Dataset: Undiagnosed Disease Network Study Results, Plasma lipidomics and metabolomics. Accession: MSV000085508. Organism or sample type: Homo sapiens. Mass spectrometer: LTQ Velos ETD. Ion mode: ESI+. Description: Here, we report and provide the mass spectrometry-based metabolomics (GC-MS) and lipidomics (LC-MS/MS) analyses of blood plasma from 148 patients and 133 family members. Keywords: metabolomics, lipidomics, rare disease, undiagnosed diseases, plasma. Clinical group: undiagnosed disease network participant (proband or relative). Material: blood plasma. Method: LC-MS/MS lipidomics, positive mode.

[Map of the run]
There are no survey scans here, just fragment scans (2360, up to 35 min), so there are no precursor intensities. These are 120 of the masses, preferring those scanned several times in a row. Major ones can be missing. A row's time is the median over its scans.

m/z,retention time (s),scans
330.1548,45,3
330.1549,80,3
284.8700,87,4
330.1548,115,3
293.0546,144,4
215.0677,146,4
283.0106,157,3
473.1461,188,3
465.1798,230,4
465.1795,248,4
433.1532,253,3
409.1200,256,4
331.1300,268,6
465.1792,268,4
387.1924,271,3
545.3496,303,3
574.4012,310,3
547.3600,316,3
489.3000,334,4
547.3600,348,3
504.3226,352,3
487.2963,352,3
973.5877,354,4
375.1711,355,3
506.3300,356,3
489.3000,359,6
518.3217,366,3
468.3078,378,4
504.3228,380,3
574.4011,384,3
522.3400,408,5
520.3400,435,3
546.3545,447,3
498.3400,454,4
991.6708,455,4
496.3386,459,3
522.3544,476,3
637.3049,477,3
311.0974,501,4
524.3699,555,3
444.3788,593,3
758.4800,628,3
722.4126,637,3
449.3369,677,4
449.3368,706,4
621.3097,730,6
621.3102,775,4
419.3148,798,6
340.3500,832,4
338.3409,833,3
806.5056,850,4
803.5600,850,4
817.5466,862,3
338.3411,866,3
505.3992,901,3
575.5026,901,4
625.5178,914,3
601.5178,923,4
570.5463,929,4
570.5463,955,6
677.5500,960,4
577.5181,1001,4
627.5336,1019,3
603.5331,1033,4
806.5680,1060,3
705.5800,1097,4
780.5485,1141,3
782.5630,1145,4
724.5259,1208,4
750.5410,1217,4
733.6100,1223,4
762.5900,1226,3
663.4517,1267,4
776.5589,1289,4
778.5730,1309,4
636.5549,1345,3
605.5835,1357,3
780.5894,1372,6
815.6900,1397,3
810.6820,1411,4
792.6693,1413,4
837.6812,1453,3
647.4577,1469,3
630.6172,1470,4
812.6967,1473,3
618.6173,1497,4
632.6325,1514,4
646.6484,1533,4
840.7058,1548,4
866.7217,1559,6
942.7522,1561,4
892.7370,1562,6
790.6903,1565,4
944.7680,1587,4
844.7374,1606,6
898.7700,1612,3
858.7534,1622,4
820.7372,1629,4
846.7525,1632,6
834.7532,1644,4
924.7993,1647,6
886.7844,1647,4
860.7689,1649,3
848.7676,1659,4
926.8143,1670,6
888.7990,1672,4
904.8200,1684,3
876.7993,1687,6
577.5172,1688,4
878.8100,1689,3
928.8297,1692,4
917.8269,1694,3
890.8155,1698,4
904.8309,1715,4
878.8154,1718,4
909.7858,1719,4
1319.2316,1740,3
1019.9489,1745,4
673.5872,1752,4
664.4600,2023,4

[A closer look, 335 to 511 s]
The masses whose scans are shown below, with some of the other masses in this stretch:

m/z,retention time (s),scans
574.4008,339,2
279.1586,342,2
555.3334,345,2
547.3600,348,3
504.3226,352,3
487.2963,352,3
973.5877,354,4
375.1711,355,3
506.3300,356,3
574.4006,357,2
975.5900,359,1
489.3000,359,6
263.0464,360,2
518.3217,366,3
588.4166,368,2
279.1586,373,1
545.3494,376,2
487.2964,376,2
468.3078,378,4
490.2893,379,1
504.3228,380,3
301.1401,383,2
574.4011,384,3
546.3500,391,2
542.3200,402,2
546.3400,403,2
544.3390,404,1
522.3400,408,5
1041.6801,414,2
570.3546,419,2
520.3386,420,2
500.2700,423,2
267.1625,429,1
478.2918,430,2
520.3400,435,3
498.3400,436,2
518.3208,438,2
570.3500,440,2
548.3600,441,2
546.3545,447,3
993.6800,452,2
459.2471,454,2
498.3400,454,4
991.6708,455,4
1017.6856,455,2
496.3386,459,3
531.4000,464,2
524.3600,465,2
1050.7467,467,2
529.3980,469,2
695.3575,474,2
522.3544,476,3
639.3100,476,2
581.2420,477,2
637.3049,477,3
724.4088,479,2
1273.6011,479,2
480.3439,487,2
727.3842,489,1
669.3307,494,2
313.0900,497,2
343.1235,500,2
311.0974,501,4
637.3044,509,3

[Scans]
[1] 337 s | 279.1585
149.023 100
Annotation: [M+H]+ of C16H22O4; a weak lead is Dibutyl phthalate, CCCCOC(=O)c1ccccc1C(=O)OCCCC or something close to it. (p = 0.52). Likely class: Benzene and substituted derivatives.
Peak formulas, by exact mass:
149.023 C8H5O3+

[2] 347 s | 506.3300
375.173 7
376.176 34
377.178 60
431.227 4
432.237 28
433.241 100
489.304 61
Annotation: Mass differences fit NH3 to 489.304. Formula candidates: C29H48NO4S+ 0.13. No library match.

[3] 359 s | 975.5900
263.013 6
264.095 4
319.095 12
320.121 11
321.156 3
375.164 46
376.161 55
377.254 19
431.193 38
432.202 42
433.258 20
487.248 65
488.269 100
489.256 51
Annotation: Best ion formula, uncertain: C58H87O8P2+. What was isolated is the M+2 isotope of that ion. (p = 0.65)

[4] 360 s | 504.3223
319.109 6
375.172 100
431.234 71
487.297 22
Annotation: Best ion formula, uncertain: C29H47NO4P+. (p = 0.59).
Structure candidates for C29H43O4P [M+NH4]+, most likely first:
0.47 CC(C)(C)c1cc2c(c(C(C)(C)C)c1)OP(=O)(O)Oc1c(cc(C(C)(C)C)cc1C(C)(C)C)C2
0.53 not listed
Peak formulas, by exact mass:
319.109 C17H20O4P+
375.172 C21H28O4P+
431.234 C25H36O4P+ (C4H11N lost)
487.297 C29H44O4P+ (NH3 lost)

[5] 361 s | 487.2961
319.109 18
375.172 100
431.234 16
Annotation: [M+H]+ of C29H43O4P; best candidate, uncertain: CC(C)(C)c1cc2c(c(C(C)(C)C)c1)OP(=O)(O)Oc1c(cc(C(C)(C)C)cc1C(C)(C)C)C2. (p = 0.54). Likely class: Organic phosphoric acids and derivatives.
Structure candidates for C29H43O4P [M+H]+, most likely first:
0.54 CC(C)(C)c1cc2c(c(C(C)(C)C)c1)OP(=O)(O)Oc1c(cc(C(C)(C)C)cc1C(C)(C)C)C2
0.04 CC(C)(C)c1ccc2c(C(C)(C)C)c1Cc1c(C(C)(C)C)ccc(c1C(C)(C)C)OP(=O)(O)O2
0.04 COP1(=O)Oc2c(cc(C(C)(C)C)cc2C(C)(C)C)-c2cc(C(C)(C)C)cc(C(C)(C)C)c2O1
0.04 CC(C)(C)c1cc2c(c(C(C)(C)C)c1)Cc1c(cc(C(C)(C)C)cc1C(C)(C)C)OP(=O)(O)O2
0.34 not listed
Peak formulas, by exact mass:
319.109 C17H20O4P+
375.172 C21H28O4P+
431.234 C25H36O4P+ (C4H8 lost)

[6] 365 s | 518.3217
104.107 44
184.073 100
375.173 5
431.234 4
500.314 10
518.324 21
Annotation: Lipid: LPC 18:3 (C26H48NO7P, [M+H]+). The chain is known only by its carbons and double bonds.
Peak formulas, by exact mass:
104.107 C5H14NO+
184.073 C5H15NO4P+
500.314 C26H47NO6P+ (H2O lost)
518.324 C26H49NO7P+ (precursor)

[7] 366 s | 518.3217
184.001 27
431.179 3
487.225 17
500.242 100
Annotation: Composition C26H49NO7P+; not identified further. This scan alone may not settle the call. Some main peaks are unassigned, so the spectrum may be mixed.

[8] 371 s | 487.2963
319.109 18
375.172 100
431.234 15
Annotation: [M+H]+ of C29H43O4P; best candidate, uncertain: CC(C)(C)c1cc2c(c(C(C)(C)C)c1)OP(=O)(O)Oc1c(cc(C(C)(C)C)cc1C(C)(C)C)C2. (p = 0.54). Likely class: Organic phosphoric acids and derivatives.
Structure candidates for C29H43O4P [M+H]+, most likely first:
0.54 CC(C)(C)c1cc2c(c(C(C)(C)C)c1)OP(=O)(O)Oc1c(cc(C(C)(C)C)cc1C(C)(C)C)C2
0.04 CC(C)(C)c1ccc2c(C(C)(C)C)c1Cc1c(C(C)(C)C)ccc(c1C(C)(C)C)OP(=O)(O)O2
0.04 COP1(=O)Oc2c(cc(C(C)(C)C)cc2C(C)(C)C)-c2cc(C(C)(C)C)cc(C(C)(C)C)c2O1
0.04 CC(C)(C)c1cc2c(c(C(C)(C)C)c1)Cc1c(cc(C(C)(C)C)cc1C(C)(C)C)OP(=O)(O)O2
0.34 not listed
Peak formulas, by exact mass:
319.109 C17H20O4P+
375.172 C21H28O4P+
431.234 C25H36O4P+ (C4H8 lost)

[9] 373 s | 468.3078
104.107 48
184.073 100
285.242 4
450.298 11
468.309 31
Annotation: Fragments are those of a lysophosphatidylcholine. Mass fits LPC 14:0, C22H46NO7P, as [M+H]+.
Peak formulas, by exact mass:
104.107 C5H14NO+
184.073 C5H15NO4P+
285.242 C17H33O3+
450.298 C22H45NO6P+ (H2O lost)
468.309 C22H47NO7P+ (precursor)

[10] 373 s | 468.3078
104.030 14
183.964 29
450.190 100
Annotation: Composition C22H47NO7P+; not identified further. This scan alone may not settle the call. Some main peaks are unassigned, so the spectrum may be mixed.

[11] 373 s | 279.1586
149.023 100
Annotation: [M+H]+ of C16H22O4; a weak lead is Dibutyl phthalate, CCCCOC(=O)c1ccccc1C(=O)OCCCC or something close to it. (p = 0.52).
Peak formulas, by exact mass:
149.023 C8H5O3+

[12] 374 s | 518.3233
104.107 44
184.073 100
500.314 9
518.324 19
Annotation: lysophosphatidylcholine; LPC 18:3; C26H48NO7P; [M+H]+.
Peak formulas, by exact mass:
104.107 C5H14NO+
184.073 C5H15NO4P+
500.314 C26H47NO6P+ (H2O lost)
518.324 C26H49NO7P+ (precursor)

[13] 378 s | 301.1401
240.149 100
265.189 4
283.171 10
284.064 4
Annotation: Likely formula C16H22O4 ([M+Na]+, ion C16H22NaO4+). (p = 0.91). Likely class: Benzene and substituted derivatives. Another ion of the same compound would help confirm this.
Peak formulas, by exact mass:
240.149 C15H21NaO+•

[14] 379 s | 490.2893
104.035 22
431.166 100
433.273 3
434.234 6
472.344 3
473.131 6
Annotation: Elutes with scan 9, and together they fit one molecule, C22H46NO7P, as [M+H]+ there and [M+Na]+ here. The ion is then C22H46NNaO7P+.

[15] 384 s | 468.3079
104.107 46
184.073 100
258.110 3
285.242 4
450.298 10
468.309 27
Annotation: Fragments are those of a lysophosphatidylcholine. Mass fits LPC 14:0, C22H46NO7P, as [M+H]+. The spectrum gives chain length, not branching or attachment site.
Peak formulas, by exact mass:
104.107 C5H14NO+
184.073 C5H15NO4P+
450.298 C22H45NO6P+ (H2O lost)
468.309 C22H47NO7P+ (precursor)

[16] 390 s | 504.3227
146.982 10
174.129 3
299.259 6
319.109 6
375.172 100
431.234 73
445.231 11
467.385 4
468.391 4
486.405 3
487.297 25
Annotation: This mass peaks at the same time as that of scan 8, and the two masses fit one molecule, C29H43O4P, as [M+H]+ there and [M+NH4]+ here. The ion is then C29H47NO4P+.
Structure candidates for C29H43O4P [M+NH4]+, most likely first:
0.47 CC(C)(C)c1cc2c(c(C(C)(C)C)c1)OP(=O)(O)Oc1c(cc(C(C)(C)C)cc1C(C)(C)C)C2
0.53 not listed
Peak formulas, by exact mass:
319.109 C17H20O4P+
375.172 C21H28O4P+
431.234 C25H36O4P+ (C4H11N lost)
487.297 C29H44O4P+ (NH3 lost)

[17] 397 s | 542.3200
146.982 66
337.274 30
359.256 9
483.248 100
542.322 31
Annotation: Likely formula C26H50NO7P ([M+Na]+, ion C26H50NNaO7P+). (p = 0.96). Likely class: Glycerophospholipids.
Peak formulas, by exact mass:
146.982 C2H5NaO4P+
337.274 C21H37O3+
359.256 C21H36NaO3+
483.248 C23H41NaO7P+ (C3H9N lost)
542.322 C26H50NNaO7P+ (precursor)

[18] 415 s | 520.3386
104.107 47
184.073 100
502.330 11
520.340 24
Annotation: Lipid: LPC 18:2 (C26H50NO7P, [M+H]+).
Peak formulas, by exact mass:
104.107 C5H14NO+
184.073 C5H15NO4P+
502.330 C26H49NO6P+ (H2O lost)
520.340 C26H51NO7P+ (precursor)

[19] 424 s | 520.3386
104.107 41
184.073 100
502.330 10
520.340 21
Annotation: Level 3: LPC 18:2 | C26H50NO7P | [M+H]+. Double-bond position and branching are not determined.
Peak formulas, by exact mass:
104.107 C5H14NO+
184.073 C5H15NO4P+
502.330 C26H49NO6P+ (H2O lost)
520.340 C26H51NO7P+ (precursor)

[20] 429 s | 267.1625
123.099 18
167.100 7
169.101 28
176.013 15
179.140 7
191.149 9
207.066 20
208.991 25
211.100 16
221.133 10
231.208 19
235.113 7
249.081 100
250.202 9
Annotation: Mass differences fit C4H8 to 211.100. Formula: undetermined. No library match.

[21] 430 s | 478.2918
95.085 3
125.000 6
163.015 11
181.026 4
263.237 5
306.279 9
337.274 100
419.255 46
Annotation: Level 3: LPE 18:2 | C23H44NO7P | [M+H]+. Double-bond position and branching are not determined.
Peak formulas, by exact mass:
163.015 C5H8O4P+
181.026 C5H10O5P+
263.237 C18H31O+
306.279 C20H36NO+
337.274 C21H37O3+
419.255 C21H40O6P+ (C2H5NO lost)

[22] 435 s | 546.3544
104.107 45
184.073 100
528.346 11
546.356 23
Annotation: Level 3: LPC 20:3 | C28H52NO7P | [M+H]+. Double-bond position and branching are not determined.
Peak formulas, by exact mass:
104.107 C5H14NO+
184.073 C5H15NO4P+
528.346 C28H51NO6P+ (H2O lost)
546.356 C28H53NO7P+ (precursor)

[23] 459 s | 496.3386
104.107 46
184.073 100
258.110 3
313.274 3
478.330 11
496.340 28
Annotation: Fragments are those of a lysophosphatidylcholine. Mass fits LPC 16:0, C24H50NO7P, as [M+H]+. Branching and the place of the chain on the backbone are not determined.
Peak formulas, by exact mass:
104.107 C5H14NO+
184.073 C5H15NO4P+
478.330 C24H49NO6P+ (H2O lost)
496.340 C24H51NO7P+ (precursor)

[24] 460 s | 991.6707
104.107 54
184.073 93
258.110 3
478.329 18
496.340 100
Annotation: Elutes with scan 23, and together they fit one molecule, C24H50NO7P, as [M+H]+ there and [2M+H]+ here. The ion is then C48H101N2O14P2+.
Peak formulas, by exact mass:
104.107 C5H14NO+
184.073 C5H15NO4P+
478.329 C24H49NO6P+
496.340 C24H51NO7P+

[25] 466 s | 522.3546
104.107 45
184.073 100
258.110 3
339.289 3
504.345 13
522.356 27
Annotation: Level 3: LPC 18:1 | C26H52NO7P | [M+H]+.
Peak formulas, by exact mass:
104.107 C5H14NO+
184.073 C5H15NO4P+
504.345 C26H51NO6P+ (H2O lost)
522.356 C26H53NO7P+ (precursor)

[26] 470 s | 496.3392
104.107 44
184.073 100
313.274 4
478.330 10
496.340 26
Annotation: Lipid: LPC 16:0 (C24H50NO7P, [M+H]+). Branching and the place of the chain on the backbone are not determined.
Peak formulas, by exact mass:
104.107 C5H14NO+
184.073 C5H15NO4P+
478.330 C24H49NO6P+ (H2O lost)
496.340 C24H51NO7P+ (precursor)

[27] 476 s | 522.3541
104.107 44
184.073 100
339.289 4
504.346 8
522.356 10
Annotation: LPC 18:1, C26H52NO7P, [M+H]+; lysophosphatidylcholine by its class-specific fragments.
Peak formulas, by exact mass:
104.107 C5H14NO+
184.073 C5H15NO4P+
504.346 C26H51NO6P+ (H2O lost)
522.356 C26H53NO7P+ (precursor)

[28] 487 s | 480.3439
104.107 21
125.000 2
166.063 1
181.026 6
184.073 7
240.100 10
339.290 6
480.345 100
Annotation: Likely formula C24H50NO6P ([M+H]+, ion C24H51NO6P+). (p = 0.95).
Peak formulas, by exact mass:
104.107 C5H14NO+
125.000 C2H6O4P+
181.026 C5H10O5P+
184.073 C5H15NO4P+
240.100 C8H19NO5P+
339.290 C21H39O3+
480.345 C24H51NO6P+ (precursor)

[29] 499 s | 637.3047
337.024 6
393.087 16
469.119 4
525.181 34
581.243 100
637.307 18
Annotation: Best formula C29H48O15 as [M+H]+; not identified further.
Peak formulas, by exact mass:
393.087 C11H21O15+
525.181 C21H33O15+
581.243 C25H41O15+ (C4H8 lost)
637.307 C29H49O15+ (precursor)

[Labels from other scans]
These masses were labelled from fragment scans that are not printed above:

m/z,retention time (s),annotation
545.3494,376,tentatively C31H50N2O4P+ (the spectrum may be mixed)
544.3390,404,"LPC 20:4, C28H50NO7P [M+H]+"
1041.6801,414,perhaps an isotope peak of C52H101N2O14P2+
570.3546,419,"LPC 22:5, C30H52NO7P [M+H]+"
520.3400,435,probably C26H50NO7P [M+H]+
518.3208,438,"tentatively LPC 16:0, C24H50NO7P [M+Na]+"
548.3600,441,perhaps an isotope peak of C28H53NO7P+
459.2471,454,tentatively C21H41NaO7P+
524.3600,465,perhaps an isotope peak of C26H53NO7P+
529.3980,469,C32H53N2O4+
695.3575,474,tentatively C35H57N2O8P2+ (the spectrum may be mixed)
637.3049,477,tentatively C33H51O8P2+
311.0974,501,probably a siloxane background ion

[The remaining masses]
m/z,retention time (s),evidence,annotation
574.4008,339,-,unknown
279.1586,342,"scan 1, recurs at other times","tentatively Dibutyl phthalate or an isomer, C16H22O4 [M+H]+, usually a lab contaminant (perhaps background, or a peak's tail)"
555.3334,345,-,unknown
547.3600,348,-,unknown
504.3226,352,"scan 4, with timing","probably [M+NH4]+ of the molecule that gives 487.2963 (C29H43O4P), usually a lab contaminant"
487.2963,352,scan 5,"tentatively CC(C)(C)c1cc2c(c(C(C)(C)C)c1)OP(=O)(O)Oc1c(cc(C(C)(C)C)cc1C(C)(C)C)C2, C29H43O4P [M+H]+, usually a lab contaminant"
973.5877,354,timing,"probably [2M+H]+ of the molecule that gives 487.2963 (C29H43O4P), usually a lab contaminant"
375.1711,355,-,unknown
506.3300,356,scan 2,unknown
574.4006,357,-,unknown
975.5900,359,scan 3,perhaps an isotope peak of C58H87O8P2+
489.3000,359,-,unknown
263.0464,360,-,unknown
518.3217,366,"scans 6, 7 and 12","LPC 18:3, C26H48NO7P [M+H]+"
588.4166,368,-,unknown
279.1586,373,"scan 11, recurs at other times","tentatively Dibutyl phthalate or an isomer, C16H22O4 [M+H]+, usually a lab contaminant (perhaps background, or a peak's tail)"
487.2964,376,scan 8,"tentatively CC(C)(C)c1cc2c(c(C(C)(C)C)c1)OP(=O)(O)Oc1c(cc(C(C)(C)C)cc1C(C)(C)C)C2, C29H43O4P [M+H]+, usually a lab contaminant"
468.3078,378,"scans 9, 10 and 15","LPC 14:0, C22H46NO7P [M+H]+"
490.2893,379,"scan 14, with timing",probably [M+Na]+ of the molecule that gives 468.3078 (LPC 14:0)
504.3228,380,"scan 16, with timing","probably [M+NH4]+ of the molecule that gives 487.2964 (C29H43O4P), usually a lab contaminant"
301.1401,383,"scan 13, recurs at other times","probably C16H22O4 [M+Na]+ (perhaps background, or a peak's tail)"
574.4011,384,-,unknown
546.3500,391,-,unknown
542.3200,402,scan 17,probably C26H50NO7P [M+Na]+
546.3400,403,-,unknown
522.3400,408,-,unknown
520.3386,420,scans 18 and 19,"LPC 18:2, C26H50NO7P [M+H]+"
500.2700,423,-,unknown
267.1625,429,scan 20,unknown
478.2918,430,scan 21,"LPE 18:2, C23H44NO7P [M+H]+"
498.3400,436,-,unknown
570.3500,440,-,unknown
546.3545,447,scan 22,"LPC 20:3, C28H52NO7P [M+H]+"
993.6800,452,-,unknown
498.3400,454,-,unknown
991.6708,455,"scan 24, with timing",probably [2M+H]+ of the molecule that gives 496.3386 (LPC 16:0)
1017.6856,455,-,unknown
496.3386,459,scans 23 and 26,"LPC 16:0, C24H50NO7P [M+H]+"
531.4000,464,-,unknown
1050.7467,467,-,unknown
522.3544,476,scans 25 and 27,"LPC 18:1, C26H52NO7P [M+H]+"
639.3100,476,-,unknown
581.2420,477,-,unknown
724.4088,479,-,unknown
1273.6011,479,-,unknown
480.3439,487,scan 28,probably C24H50NO6P [M+H]+
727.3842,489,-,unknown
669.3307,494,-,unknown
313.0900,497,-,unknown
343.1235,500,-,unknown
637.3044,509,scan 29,probably C29H48O15 [M+H]+

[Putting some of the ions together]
- At 352 s, 3 masses probably come from one molecule, tentatively CC(C)(C)c1cc2c(c(C(C)(C)C)c1)OP(=O)(O)Oc1c(cc(C(C)(C)C)cc1C(C)(C)C)C2 (C29H43O4P), usually a lab contaminant: 487.2963 [M+H]+, 504.3226 [M+NH4]+ and 973.5877 [2M+H]+.
- At 376 s, 2 masses probably come from one molecule, tentatively CC(C)(C)c1cc2c(c(C(C)(C)C)c1)OP(=O)(O)Oc1c(cc(C(C)(C)C)cc1C(C)(C)C)C2 (C29H43O4P), usually a lab contaminant: 487.2964 [M+H]+ and 504.3228 [M+NH4]+.
- At 378 s, 2 masses probably come from one molecule, LPC 14:0 (C22H46NO7P): 468.3078 [M+H]+ and 490.2893 [M+Na]+.
- At 459 s, 2 masses probably come from one molecule, LPC 16:0 (C24H50NO7P): 496.3386 [M+H]+ and 991.6708 [2M+H]+.